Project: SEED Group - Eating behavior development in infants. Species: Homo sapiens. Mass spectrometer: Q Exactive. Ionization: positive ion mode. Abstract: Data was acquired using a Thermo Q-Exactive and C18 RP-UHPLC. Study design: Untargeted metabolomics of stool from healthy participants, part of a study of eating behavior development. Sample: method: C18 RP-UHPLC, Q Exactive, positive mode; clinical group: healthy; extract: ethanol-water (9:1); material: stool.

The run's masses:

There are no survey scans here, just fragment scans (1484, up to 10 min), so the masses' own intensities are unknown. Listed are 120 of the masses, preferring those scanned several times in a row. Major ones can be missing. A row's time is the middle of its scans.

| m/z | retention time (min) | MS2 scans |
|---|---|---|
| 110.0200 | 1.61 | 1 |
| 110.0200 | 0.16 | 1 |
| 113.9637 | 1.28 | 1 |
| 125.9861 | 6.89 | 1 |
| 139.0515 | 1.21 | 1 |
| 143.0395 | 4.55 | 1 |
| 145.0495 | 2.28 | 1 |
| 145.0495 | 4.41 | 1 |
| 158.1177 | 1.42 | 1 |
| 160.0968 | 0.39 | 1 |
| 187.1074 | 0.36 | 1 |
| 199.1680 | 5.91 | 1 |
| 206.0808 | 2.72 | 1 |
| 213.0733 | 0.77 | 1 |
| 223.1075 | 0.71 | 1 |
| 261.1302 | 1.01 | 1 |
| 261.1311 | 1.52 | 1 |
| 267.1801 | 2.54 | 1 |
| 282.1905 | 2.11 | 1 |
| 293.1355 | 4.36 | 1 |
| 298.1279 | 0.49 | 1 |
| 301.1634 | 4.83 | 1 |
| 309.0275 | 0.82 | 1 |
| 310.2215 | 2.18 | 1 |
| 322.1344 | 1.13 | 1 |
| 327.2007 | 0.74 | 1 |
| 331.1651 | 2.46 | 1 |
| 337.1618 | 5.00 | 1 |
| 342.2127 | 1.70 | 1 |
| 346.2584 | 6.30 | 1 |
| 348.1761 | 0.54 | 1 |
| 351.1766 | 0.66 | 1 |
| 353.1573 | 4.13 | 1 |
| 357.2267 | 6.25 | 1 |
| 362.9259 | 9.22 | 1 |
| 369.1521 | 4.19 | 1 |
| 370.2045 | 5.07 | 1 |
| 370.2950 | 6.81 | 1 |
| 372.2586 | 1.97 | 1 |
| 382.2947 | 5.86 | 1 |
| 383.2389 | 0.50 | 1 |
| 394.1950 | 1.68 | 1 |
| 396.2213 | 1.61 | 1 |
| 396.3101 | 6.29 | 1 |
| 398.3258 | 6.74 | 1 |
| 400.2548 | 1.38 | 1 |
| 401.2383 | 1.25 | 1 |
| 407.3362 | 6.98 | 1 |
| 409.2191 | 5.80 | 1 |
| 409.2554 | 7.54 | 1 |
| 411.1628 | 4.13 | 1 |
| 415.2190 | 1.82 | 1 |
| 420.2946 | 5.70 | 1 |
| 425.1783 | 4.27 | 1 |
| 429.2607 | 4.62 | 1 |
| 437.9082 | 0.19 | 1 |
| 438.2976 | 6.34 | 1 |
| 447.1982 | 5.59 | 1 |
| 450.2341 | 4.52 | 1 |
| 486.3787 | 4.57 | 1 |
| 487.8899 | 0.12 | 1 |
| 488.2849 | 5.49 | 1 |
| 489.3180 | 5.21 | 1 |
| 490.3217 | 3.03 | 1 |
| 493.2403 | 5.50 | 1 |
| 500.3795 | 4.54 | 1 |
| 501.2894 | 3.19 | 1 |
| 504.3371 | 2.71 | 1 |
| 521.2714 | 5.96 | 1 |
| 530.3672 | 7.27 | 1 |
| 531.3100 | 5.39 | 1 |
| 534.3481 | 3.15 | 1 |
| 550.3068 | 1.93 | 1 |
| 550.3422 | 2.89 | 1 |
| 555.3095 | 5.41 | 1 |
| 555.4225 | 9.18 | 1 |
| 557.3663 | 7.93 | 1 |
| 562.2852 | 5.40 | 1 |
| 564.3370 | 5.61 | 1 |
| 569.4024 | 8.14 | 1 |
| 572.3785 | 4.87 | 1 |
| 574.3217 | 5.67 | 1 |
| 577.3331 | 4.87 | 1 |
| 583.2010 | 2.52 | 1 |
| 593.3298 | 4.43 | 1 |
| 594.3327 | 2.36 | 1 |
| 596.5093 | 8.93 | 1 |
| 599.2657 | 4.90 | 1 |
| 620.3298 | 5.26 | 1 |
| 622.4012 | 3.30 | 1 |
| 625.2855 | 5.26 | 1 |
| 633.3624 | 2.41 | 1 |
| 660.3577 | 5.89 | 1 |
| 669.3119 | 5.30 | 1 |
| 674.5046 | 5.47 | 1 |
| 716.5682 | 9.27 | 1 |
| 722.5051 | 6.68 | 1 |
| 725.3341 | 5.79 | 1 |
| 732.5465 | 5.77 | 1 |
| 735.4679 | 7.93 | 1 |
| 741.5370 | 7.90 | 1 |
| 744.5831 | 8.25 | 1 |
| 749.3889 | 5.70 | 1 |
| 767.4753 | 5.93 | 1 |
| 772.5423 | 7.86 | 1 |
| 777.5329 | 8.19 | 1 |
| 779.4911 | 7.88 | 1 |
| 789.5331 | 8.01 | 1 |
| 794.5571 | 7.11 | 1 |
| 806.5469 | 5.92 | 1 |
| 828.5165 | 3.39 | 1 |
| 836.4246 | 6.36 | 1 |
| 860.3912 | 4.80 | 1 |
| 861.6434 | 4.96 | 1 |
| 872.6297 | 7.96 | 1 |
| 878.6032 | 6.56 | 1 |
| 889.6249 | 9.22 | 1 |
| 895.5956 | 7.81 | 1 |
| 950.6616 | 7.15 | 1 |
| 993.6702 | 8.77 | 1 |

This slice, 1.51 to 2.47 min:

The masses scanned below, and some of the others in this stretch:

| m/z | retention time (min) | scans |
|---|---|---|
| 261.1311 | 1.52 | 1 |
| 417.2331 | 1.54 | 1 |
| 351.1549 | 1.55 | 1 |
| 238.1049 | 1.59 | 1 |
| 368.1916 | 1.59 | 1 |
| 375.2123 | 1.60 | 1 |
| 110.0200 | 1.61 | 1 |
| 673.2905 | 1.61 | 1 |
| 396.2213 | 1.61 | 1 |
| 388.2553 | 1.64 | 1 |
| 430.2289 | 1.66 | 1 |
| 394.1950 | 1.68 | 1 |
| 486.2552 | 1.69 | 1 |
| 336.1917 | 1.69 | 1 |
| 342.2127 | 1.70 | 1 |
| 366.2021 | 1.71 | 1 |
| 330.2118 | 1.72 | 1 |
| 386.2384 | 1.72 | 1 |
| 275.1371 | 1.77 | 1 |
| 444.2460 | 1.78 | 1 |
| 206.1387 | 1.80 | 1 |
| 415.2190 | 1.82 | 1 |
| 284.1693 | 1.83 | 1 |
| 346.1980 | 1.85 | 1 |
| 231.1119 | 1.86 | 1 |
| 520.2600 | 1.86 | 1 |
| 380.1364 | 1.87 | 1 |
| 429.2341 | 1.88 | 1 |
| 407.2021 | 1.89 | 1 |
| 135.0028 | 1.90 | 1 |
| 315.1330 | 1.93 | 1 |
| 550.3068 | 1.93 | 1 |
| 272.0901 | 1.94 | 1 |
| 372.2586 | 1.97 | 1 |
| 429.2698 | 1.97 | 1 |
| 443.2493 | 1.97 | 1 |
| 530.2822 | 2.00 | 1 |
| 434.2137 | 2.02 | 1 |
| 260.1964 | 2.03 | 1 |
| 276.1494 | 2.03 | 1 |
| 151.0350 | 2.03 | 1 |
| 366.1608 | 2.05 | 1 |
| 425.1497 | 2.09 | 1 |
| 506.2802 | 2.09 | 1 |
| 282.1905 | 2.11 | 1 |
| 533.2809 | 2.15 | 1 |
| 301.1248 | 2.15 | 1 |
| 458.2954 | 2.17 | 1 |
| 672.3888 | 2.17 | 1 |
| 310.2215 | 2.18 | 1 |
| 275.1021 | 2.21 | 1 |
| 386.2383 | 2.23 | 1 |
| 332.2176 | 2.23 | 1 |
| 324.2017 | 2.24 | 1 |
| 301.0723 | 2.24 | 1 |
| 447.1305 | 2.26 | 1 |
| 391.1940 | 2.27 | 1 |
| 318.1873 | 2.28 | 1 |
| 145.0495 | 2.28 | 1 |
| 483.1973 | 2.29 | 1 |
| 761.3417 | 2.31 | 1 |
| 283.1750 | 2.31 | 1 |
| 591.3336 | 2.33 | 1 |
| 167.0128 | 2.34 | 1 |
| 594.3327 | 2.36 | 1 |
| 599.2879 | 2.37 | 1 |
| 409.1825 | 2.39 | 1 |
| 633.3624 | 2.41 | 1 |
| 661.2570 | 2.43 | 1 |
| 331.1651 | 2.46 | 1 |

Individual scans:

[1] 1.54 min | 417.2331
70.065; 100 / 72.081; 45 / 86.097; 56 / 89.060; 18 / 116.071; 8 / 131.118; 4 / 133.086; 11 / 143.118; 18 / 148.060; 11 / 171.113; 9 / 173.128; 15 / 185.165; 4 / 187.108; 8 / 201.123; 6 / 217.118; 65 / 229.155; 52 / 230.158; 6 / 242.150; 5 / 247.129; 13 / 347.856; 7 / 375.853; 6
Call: Ion C18H33N4O7+, likely [M+H]+ of C18H32N4O7; structure open. Confidence 0.95.
Fragment ions:
  70.065: C4H8N+
  72.081: C4H10N+
  86.097: C5H12N+
  89.060: C4H9O2+
  116.071: C5H10NO2+
  131.118: C6H15N2O+
  143.118: C7H15N2O+
  148.060: C5H10NO4+
  171.113: C8H15N2O2+
  173.128: C8H17N2O2+
  185.165: C10H21N2O+
  187.108: C8H15N2O3+
  201.123: C9H17N2O3+
  217.118: C9H17N2O4+
  229.155: C11H21N2O3+
  242.150: C11H20N3O3+
  247.129: C10H19N2O5+

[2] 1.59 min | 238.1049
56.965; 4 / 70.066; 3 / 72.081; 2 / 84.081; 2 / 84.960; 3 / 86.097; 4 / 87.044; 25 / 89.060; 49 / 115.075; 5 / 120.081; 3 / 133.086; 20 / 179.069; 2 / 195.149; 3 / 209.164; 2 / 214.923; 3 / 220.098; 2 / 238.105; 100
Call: Ion formula C10H17NNaO4+; adduct and structure open. Confidence 0.93. Class: Carboxylic acids and derivatives. Another ion of the same compound would help confirm this.
Fragment ions:
  70.066: C4H8N+
  72.081: C4H10N+
  84.081: C5H10N+
  86.097: C5H12N+
  87.044: C4H7O2+
  89.060: C4H9O2+
  115.075: C6H11O2+
  120.081: C8H10N+
  179.069: C8H12NaO3+
  238.105: C10H17NNaO4+ (precursor)

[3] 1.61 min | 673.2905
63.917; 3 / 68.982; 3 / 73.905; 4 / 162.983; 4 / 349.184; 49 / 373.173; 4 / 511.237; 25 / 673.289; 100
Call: Precursor loses C6H10O5 to 511.237, C12H20O10 to 349.184.

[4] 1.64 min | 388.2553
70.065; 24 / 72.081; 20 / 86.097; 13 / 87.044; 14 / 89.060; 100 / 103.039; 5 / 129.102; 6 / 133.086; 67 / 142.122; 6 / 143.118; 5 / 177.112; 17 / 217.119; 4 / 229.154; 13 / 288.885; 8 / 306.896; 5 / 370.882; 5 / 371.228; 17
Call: Ion formula C16H38NO9+; adduct and structure open. Confidence 0.99.
Fragment ions:
  87.044: C4H7O2+
  89.060: C4H9O2+
  103.039: C4H7O3+
  177.112: C8H17O4+
  371.228: C16H35O9+

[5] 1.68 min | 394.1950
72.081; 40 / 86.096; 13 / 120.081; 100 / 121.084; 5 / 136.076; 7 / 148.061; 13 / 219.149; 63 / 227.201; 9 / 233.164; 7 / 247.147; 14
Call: [M+H]+ of C19H27N3O6; a weak lead is Val-Phe-Glu, CC(C)C(N)C(=O)NC(Cc1ccccc1)C(=O)NC(CCC(=O)O)C(=O)O or something close to it. Confidence 0.52.
Fragment ions:
  72.081: C4H10N+
  86.096: C5H12N+
  120.081: C8H10N+
  136.076: C8H10NO+
  148.061: C5H10NO4+
  219.149: C13H19N2O+
  233.164: C14H21N2O+

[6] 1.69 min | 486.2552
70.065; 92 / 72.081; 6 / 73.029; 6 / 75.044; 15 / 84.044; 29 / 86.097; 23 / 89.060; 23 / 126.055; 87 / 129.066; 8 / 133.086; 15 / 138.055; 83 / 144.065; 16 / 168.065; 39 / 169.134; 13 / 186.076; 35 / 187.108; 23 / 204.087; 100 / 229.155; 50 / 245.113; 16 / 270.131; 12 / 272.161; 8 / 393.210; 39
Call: Ion formula C20H40NO12+; adduct and structure open. Confidence 0.94.
Fragment ions:
  70.065: C4H8N+
  72.081: C4H10N+
  73.029: C3H5O2+
  75.044: C3H7O2+
  84.044: C4H6NO+
  86.097: C5H12N+
  89.060: C4H9O2+
  126.055: C6H8NO2+
  138.055: C7H8NO2+
  144.065: C6H10NO3+
  168.065: C8H10NO3+
  186.076: C8H12NO4+
  204.087: C8H14NO5+
  393.210: C18H33O9+

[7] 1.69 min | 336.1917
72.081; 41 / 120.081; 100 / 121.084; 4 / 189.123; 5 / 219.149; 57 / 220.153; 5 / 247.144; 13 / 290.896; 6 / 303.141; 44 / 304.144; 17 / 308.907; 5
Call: Ion C17H26N3O4+, likely [M+H]+ of C17H25N3O4; structure open. Confidence 0.97.
Fragment ions:
  72.081: C4H10N+
  120.081: C8H10N+
  189.123: C8H17N2O3+
  219.149: C13H19N2O+
  247.144: C14H19N2O2+
Structure candidates for C17H25N3O4 [M+H]+, most likely first:
  0.45 Phe-Val-Ala, CC(NC(=O)C(NC(=O)C(N)Cc1ccccc1)C(C)C)C(=O)O
  0.08 Phe-Ala-Val, CC(NC(=O)C(N)Cc1ccccc1)C(=O)NC(C(=O)O)C(C)C
  0.47 other

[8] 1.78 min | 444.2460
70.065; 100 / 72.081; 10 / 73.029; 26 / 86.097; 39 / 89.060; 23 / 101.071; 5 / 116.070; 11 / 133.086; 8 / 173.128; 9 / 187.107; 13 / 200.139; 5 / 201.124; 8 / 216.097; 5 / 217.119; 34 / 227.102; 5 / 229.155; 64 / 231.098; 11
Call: Ion C19H34N5O7+, likely [M+H]+ of C19H33N5O7; structure open. Confidence 0.94.
Fragment ions:
  70.065: C4H8N+
  72.081: C4H10N+
  73.029: C3H5O2+
  86.097: C5H12N+
  89.060: C4H9O2+
  101.071: C4H9N2O+
  116.070: C5H10NO2+
  173.128: C8H17N2O2+
  187.107: C8H15N2O3+
  200.139: C9H18N3O2+
  201.124: C9H17N2O3+
  216.097: C8H14N3O4+
  217.119: C9H17N2O4+
  227.102: C10H15N2O4+
  229.155: C11H21N2O3+
  231.098: C9H15N2O5+

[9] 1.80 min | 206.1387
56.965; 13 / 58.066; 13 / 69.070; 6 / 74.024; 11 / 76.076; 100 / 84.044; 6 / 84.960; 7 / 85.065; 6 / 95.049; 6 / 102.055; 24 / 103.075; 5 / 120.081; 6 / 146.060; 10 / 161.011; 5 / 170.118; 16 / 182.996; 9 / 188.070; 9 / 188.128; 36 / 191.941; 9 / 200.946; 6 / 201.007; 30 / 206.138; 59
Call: [M+H]+ of C9H19NO4. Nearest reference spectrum Dexpanthenol, C(O)(C(=O)NCCCO)C(C)(C)CO; the fit is partial, so an isomer is as likely.
Fragment ions:
  58.066: C3H8N+
  69.070: C5H9+
  74.024: C2H4NO2+
  76.076: C3H10NO+
  84.044: C4H6NO+
  85.065: C5H9O+
  95.049: C6H7O+
  102.055: C4H8NO2+
  103.075: C5H11O2+
  170.118: C9H16NO2+
  188.128: C9H18NO3+
  206.138: C9H20NO4+ (precursor)

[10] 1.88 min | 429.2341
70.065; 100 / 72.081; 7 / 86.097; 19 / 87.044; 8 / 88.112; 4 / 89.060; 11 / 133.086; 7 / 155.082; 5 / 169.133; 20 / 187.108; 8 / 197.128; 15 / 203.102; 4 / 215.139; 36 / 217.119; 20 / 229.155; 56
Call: Ion C19H33N4O7+, likely [M+H]+ of C19H32N4O7; structure open. Confidence 0.94.
Fragment ions:
  70.065: C4H8N+
  72.081: C4H10N+
  86.097: C5H12N+
  87.044: C4H7O2+
  88.112: C5H14N+
  89.060: C4H9O2+
  155.082: C7H11N2O2+
  169.133: C9H17N2O+
  187.108: C8H15N2O3+
  197.128: C10H17N2O2+
  203.102: C8H15N2O4+
  215.139: C10H19N2O3+
  217.119: C9H17N2O4+
  229.155: C11H21N2O3+

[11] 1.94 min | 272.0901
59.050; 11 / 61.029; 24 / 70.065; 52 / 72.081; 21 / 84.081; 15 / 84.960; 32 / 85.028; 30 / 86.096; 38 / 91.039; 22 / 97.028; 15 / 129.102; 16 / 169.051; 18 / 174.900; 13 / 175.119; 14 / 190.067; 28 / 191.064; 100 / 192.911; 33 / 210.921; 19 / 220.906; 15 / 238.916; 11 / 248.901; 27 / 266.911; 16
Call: Small ions: 169.051 C9H5N4+, 129.102 C6H13N2O+, 97.028 C5H5O2+, 91.039 C3H7O3+, 86.096 C5H12N+, 85.028 C4H5O2+, 84.081 C5H10N+, 72.081 C4H10N+, 70.065 C4H8N+, 61.029 C2H5O2+, 59.050 C3H7O+. Often a marker: 86.096 (leucine or isoleucine immonium), 70.065 (proline immonium); isomers are possible.

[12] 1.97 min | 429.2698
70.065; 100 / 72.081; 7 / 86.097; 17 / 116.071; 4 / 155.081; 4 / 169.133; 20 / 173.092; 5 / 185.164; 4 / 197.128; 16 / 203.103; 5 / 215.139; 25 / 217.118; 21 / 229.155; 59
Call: Ion C20H37N4O6+, likely [M+H]+ of C20H36N4O6; structure open. Confidence 0.95.
Fragment ions:
  70.065: C4H8N+
  72.081: C4H10N+
  86.097: C5H12N+
  116.071: C5H10NO2+
  155.081: C7H11N2O2+
  169.133: C9H17N2O+
  173.092: C7H13N2O3+
  185.164: C10H21N2O+
  197.128: C10H17N2O2+
  203.103: C8H15N2O4+
  215.139: C10H19N2O3+
  217.118: C9H17N2O4+
  229.155: C11H21N2O3+

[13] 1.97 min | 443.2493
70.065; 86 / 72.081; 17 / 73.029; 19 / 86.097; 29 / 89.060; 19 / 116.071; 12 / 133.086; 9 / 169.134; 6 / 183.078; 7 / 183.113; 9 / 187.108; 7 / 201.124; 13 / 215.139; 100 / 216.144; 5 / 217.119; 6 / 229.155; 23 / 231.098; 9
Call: Ion C20H35N4O7+, likely [M+H]+ of C20H34N4O7; structure open. Confidence 0.98. Class: Polypeptides.
Fragment ions:
  70.065: C4H8N+
  72.081: C4H10N+
  73.029: C3H5O2+
  86.097: C5H12N+
  89.060: C4H9O2+
  116.071: C5H10NO2+
  169.134: C9H17N2O+
  183.113: C9H15N2O2+
  187.108: C8H15N2O3+
  201.124: C9H17N2O3+
  215.139: C10H19N2O3+
  217.119: C9H17N2O4+
  229.155: C11H21N2O3+
  231.098: C9H15N2O5+

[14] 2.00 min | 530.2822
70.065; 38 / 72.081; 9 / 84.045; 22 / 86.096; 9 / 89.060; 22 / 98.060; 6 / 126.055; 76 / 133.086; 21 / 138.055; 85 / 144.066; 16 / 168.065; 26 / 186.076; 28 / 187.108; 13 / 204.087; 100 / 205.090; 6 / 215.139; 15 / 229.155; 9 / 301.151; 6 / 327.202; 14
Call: Precursor loses C8H13NO5 to 327.202. Small ions: 144.066 C6H10NO3+, 138.055 C7H8NO2+, 126.055 C6H8NO2+, 98.060 C5H8NO+, 89.060 C4H9O2+, 86.096 C5H12N+, 84.045 C4H6NO+, 72.081 C4H10N+, 70.065 C4H8N+. Often a marker: 89.060 (polyethylene glycol unit), 84.045 (glutamate or glutamine fragment), 70.065 (proline immonium); isomers are possible.

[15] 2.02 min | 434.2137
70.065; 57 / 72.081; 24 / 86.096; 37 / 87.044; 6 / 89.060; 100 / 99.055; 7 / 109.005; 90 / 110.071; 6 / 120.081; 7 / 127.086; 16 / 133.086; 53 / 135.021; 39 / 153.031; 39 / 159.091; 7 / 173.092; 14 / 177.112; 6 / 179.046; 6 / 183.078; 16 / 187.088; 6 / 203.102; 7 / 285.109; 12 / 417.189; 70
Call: Ion formula probably C16H37NO10P+. Confidence 0.78.
Fragment ions:
  87.044: C4H7O2+
  89.060: C4H9O2+
  109.005: C2H6O3P+
  135.021: C4H8O3P+
  153.031: C4H10O4P+
  177.112: C8H17O4+
  179.046: C6H12O4P+
  183.078: C6H16O4P+
  285.109: C10H22O7P+
  417.189: C16H34O10P+

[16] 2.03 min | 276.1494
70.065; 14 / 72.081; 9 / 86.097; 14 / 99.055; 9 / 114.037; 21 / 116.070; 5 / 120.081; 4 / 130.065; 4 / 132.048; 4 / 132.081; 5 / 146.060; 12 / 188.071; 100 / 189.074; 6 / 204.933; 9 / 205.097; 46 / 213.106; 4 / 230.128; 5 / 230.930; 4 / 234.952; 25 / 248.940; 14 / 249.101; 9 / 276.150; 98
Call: Small ions: 99.055 C4H7N2O+, 86.097 C5H12N+, 72.081 C4H10N+, 70.065 C4H8N+.

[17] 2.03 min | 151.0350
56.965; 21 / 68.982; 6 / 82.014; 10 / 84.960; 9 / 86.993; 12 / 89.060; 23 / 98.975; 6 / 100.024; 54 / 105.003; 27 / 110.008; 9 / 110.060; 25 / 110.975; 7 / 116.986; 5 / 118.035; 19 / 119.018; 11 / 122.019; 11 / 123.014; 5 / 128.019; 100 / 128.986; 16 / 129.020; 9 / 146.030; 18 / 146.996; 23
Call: Likely magnesium adduct ion: MgC5H7N2O2+. This scan alone may not settle the call. Confidence 0.77.

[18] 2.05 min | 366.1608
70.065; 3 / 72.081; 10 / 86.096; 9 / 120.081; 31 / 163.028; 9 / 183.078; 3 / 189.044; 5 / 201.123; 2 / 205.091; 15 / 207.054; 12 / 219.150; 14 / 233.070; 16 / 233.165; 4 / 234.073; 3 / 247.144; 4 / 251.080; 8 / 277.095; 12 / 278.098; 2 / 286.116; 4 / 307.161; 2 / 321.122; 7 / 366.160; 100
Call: Small ions: 120.081 C8H10N+, 86.096 C5H12N+, 72.081 C4H10N+, 70.065 C4H8N+. Often a marker: 120.081 (phenylalanine immonium), 86.096 (leucine or isoleucine immonium); isomers are possible.

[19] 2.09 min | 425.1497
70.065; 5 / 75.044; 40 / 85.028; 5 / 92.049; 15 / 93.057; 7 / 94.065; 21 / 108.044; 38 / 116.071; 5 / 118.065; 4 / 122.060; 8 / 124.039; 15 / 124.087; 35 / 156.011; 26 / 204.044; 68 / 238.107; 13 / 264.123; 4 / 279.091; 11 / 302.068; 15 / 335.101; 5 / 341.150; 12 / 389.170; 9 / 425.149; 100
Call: Ion C18H25N4O6S+, likely [M+H]+ of C18H24N4O6S; structure open. Confidence 0.90.
Fragment ions:
  70.065: C4H8N+
  75.044: C3H7O2+
  85.028: C4H5O2+
  92.049: C6H6N+
  94.065: C6H8N+
  108.044: C6H6NO+
  116.071: C5H10NO2+
  118.065: C8H8N+
  122.060: C7H8NO+
  124.039: C6H6NO2+
  124.087: C6H10N3+
  156.011: C6H6NO2S+
  238.107: C12H16NO4+
  264.123: C14H18NO4+
  279.091: C12H15N4O2S+
  302.068: C12H16NO6S+
  335.101: C11H19N4O6S+
  425.149: C18H25N4O6S+ (precursor)
Structure candidates for C18H24N4O6S [M+H]+, most likely first:
  0.21 Cc1cc(C)nc(NS(=O)(=O)c2ccc(NC3OC(C)C(O)C(O)C3O)cc2)n1 (in silico)
  0.79 other

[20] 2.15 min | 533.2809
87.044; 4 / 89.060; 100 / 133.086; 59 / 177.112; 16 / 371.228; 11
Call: Ion C22H45O14+, likely [M+H]+ of C22H44O14; structure open. Confidence 0.93. Class: Organooxygen compounds.
Fragment ions:
  87.044: C4H7O2+
  89.060: C4H9O2+
  177.112: C8H17O4+
  371.228: C16H35O9+
Structure candidates for C22H44O14 [M+H]+, most likely first:
  0.19 OCCOCCOCCOCCOCCOCCOCCOCCOC1OC(CO)C(O)C(O)C1O (in silico)
  0.81 other

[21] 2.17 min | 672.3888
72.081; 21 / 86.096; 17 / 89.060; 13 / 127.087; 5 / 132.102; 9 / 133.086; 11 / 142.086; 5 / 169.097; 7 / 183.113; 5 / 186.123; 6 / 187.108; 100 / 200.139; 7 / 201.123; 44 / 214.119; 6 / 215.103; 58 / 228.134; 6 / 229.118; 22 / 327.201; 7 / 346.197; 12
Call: Small ions: 169.097 C8H13N2O2+, 132.102 C6H14NO2+, 89.060 C4H9O2+, 86.096 C5H12N+, 72.081 C4H10N+. Often a marker: 86.096 (leucine or isoleucine immonium); isomers are possible.

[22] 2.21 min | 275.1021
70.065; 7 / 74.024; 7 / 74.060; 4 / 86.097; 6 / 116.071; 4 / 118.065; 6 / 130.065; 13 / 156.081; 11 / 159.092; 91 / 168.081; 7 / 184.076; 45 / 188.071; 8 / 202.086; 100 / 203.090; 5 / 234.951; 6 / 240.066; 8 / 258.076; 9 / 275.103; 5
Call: Formula only (level 4): C14H14N2O4, [M+H]+.
Fragment ions:
  70.065: C4H8N+
  74.024: C2H4NO2+
  74.060: C3H8NO+
  116.071: C5H10NO2+
  118.065: C8H8N+
  130.065: C9H8N+
  156.081: C11H10N+
  159.092: C10H11N2+
  168.081: C12H10N+
  184.076: C12H10NO+
  188.071: C11H10NO2+
  202.086: C12H12NO2+
  240.066: C14H10NO3+
  258.076: C14H12NO4+
  275.103: C14H15N2O4+ (precursor)

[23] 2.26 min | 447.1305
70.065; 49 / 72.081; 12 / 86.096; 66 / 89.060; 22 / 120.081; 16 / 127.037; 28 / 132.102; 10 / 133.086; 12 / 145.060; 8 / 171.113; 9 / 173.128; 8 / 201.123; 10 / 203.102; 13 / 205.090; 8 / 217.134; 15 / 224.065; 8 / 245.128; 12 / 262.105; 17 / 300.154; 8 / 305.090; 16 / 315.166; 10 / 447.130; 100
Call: Ion C18H24N4NaO6S+, likely [M+Na]+ of C18H24N4O6S; structure open. Another ion of the same compound would help confirm this. Confidence 0.75.
Fragment ions:
  70.065: C4H8N+
  72.081: C4H10N+
  86.096: C5H12N+
  89.060: C4H9O2+
  120.081: C8H10N+
  127.037: C4H8NaO3+
  132.102: C6H14NO2+
  145.060: C5H9N2O3+
  171.113: C8H15N2O2+
  173.128: C8H17N2O2+
  201.123: C9H17N2O3+
  203.102: C8H15N2O4+
  205.090: C4H14N4NaO4+
  217.134: C13H17N2O+
  224.065: C7H11N3NaO4+
  262.105: C12H17NNaO4+
  447.130: C18H24N4NaO6S+ (precursor)

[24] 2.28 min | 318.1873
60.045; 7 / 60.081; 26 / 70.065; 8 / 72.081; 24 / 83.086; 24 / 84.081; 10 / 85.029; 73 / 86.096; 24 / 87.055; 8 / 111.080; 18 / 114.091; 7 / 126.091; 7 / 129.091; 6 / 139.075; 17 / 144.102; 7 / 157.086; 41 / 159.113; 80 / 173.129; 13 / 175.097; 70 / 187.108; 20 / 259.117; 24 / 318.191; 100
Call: Small ions: 126.091 C7H12NO+, 114.091 C6H12NO+, 111.080 C7H11O+, 87.055 C3H7N2O+, 86.096 C5H12N+, 85.029 C4H5O2+, 84.081 C5H10N+, 83.086 C6H11+, 72.081 C4H10N+, 70.065 C4H8N+, 60.081 C3H10N+, 60.045 C2H6NO+. Often a marker: 86.096 (leucine or isoleucine immonium), 85.029 (the acylcarnitine marker); isomers are possible.

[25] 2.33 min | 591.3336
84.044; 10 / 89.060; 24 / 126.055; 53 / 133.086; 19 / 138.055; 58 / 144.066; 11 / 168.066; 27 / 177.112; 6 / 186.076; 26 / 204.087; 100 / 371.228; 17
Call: Ion C24H51N2O14+, likely [M+NH4]+ of C24H47NO14; structure open. Confidence 0.91. Class: Organooxygen compounds.
Fragment ions:
  84.044: C4H6NO+
  89.060: C4H9O2+
  126.055: C6H8NO2+
  138.055: C7H8NO2+
  144.066: C6H10NO3+
  168.066: C8H10NO3+
  177.112: C8H17O4+
  186.076: C8H12NO4+
  204.087: C8H14NO5+
  371.228: C16H35O9+
Structure candidates for C24H47NO14 [M+NH4]+, most likely first:
  0.16 CC(=O)NC1C(OCCOCCOCCOCCOCCOCCOCCOCCO)OC(CO)C(O)C1O (in silico)
  0.84 other

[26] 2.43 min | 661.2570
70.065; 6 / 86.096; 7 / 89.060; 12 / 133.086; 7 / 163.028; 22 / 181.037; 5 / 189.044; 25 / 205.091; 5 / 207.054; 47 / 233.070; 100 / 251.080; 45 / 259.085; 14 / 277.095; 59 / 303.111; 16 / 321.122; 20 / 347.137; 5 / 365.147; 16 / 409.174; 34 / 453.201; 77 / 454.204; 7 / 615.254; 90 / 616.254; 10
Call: Precursor loses CH2O2 to 615.254. Small ions: 89.060 C4H9O2+, 86.096 C5H12N+, 70.065 C4H8N+.

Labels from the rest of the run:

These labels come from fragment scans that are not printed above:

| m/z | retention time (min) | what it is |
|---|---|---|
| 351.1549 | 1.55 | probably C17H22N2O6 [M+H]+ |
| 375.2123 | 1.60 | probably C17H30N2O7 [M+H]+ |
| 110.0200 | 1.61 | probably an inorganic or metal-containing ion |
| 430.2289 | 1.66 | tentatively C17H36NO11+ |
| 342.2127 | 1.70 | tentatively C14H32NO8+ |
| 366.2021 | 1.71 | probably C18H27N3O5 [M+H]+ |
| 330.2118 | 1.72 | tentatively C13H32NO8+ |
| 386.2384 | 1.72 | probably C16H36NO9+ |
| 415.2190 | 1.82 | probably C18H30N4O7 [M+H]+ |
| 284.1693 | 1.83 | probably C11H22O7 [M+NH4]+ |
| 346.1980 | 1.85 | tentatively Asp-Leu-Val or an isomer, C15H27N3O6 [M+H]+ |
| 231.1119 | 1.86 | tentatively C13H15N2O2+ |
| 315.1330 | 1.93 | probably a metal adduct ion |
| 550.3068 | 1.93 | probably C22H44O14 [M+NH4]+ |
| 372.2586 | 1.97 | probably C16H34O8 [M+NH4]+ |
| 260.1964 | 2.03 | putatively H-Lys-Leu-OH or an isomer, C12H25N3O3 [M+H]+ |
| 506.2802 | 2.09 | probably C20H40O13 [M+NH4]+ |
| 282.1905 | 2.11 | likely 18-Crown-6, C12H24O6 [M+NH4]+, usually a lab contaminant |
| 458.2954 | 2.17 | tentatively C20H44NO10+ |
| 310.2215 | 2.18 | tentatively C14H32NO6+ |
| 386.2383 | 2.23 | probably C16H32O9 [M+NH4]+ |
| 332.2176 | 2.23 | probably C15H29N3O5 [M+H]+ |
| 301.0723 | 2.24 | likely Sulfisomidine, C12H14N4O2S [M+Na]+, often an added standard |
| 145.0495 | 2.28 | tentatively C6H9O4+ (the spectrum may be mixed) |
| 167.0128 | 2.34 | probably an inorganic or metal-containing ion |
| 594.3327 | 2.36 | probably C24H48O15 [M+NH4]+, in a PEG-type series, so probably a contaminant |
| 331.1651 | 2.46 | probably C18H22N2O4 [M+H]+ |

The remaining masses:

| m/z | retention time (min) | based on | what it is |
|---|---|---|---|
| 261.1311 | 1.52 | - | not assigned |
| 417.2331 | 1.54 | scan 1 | probably C18H32N4O7 [M+H]+ |
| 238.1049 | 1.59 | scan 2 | probably C10H17NNaO4+ |
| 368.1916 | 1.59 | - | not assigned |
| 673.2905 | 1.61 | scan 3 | not assigned |
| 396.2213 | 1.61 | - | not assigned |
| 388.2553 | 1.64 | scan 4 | C16H38NO9+ |
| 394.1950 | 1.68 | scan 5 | tentatively Val-Phe-Glu or an isomer, C19H27N3O6 [M+H]+ |
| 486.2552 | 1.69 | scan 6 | C20H40NO12+, in a PEG-type series, so probably a contaminant |
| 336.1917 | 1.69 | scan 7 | probably C17H25N3O4 [M+H]+ |
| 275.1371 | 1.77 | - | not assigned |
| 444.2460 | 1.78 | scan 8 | probably C19H33N5O7 [M+H]+ |
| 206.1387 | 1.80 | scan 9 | tentatively Dexpanthenol or an isomer, C9H19NO4 [M+H]+ |
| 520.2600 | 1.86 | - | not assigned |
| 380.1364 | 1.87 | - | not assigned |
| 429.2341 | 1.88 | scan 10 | probably C19H32N4O7 [M+H]+ |
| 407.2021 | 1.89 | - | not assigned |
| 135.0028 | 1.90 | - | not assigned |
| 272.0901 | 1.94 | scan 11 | not assigned |
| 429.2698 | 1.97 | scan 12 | probably C20H36N4O6 [M+H]+ |
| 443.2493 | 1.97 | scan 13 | probably C20H34N4O7 [M+H]+ |
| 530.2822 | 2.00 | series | probably an ethoxylated polymer, in a series 44.026 Da apart in neutral mass |
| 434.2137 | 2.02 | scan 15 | tentatively C16H37NO10P+ |
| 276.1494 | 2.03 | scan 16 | not assigned |
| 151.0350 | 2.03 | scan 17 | probably a magnesium adduct ion |
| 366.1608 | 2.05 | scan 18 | not assigned |
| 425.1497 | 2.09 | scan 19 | probably C18H24N4O6S [M+H]+ |
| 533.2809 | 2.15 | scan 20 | probably C22H44O14 [M+H]+ |
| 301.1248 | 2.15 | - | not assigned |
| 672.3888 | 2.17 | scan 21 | not assigned |
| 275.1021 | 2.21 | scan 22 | probably C14H14N2O4 [M+H]+ |
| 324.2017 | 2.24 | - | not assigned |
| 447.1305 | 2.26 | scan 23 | probably C18H24N4O6S [M+Na]+ |
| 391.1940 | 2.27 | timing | probably [M+Na]+ of the molecule that gives 386.2383 (C16H32O9) |
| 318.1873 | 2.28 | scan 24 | not assigned |
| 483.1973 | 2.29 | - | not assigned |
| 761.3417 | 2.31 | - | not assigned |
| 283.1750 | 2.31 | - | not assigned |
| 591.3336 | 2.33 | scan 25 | probably C24H47NO14 [M+NH4]+ |
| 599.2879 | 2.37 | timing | probably [M+Na]+ of the molecule that gives 594.3327 (C24H48O15), in a PEG-type series, so probably a contaminant |
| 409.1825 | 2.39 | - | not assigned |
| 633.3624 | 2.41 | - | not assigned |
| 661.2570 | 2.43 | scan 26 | not assigned |

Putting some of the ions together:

- At 2.23 min, 2 masses probably come from one molecule, C16H32O9: 386.2383 [M+NH4]+ and 391.1940 [M+Na]+.
- At 2.36 min, 2 masses probably come from one molecule, C24H48O15, in a PEG-type series, so probably a contaminant: 594.3327 [M+NH4]+ and 599.2879 [M+Na]+.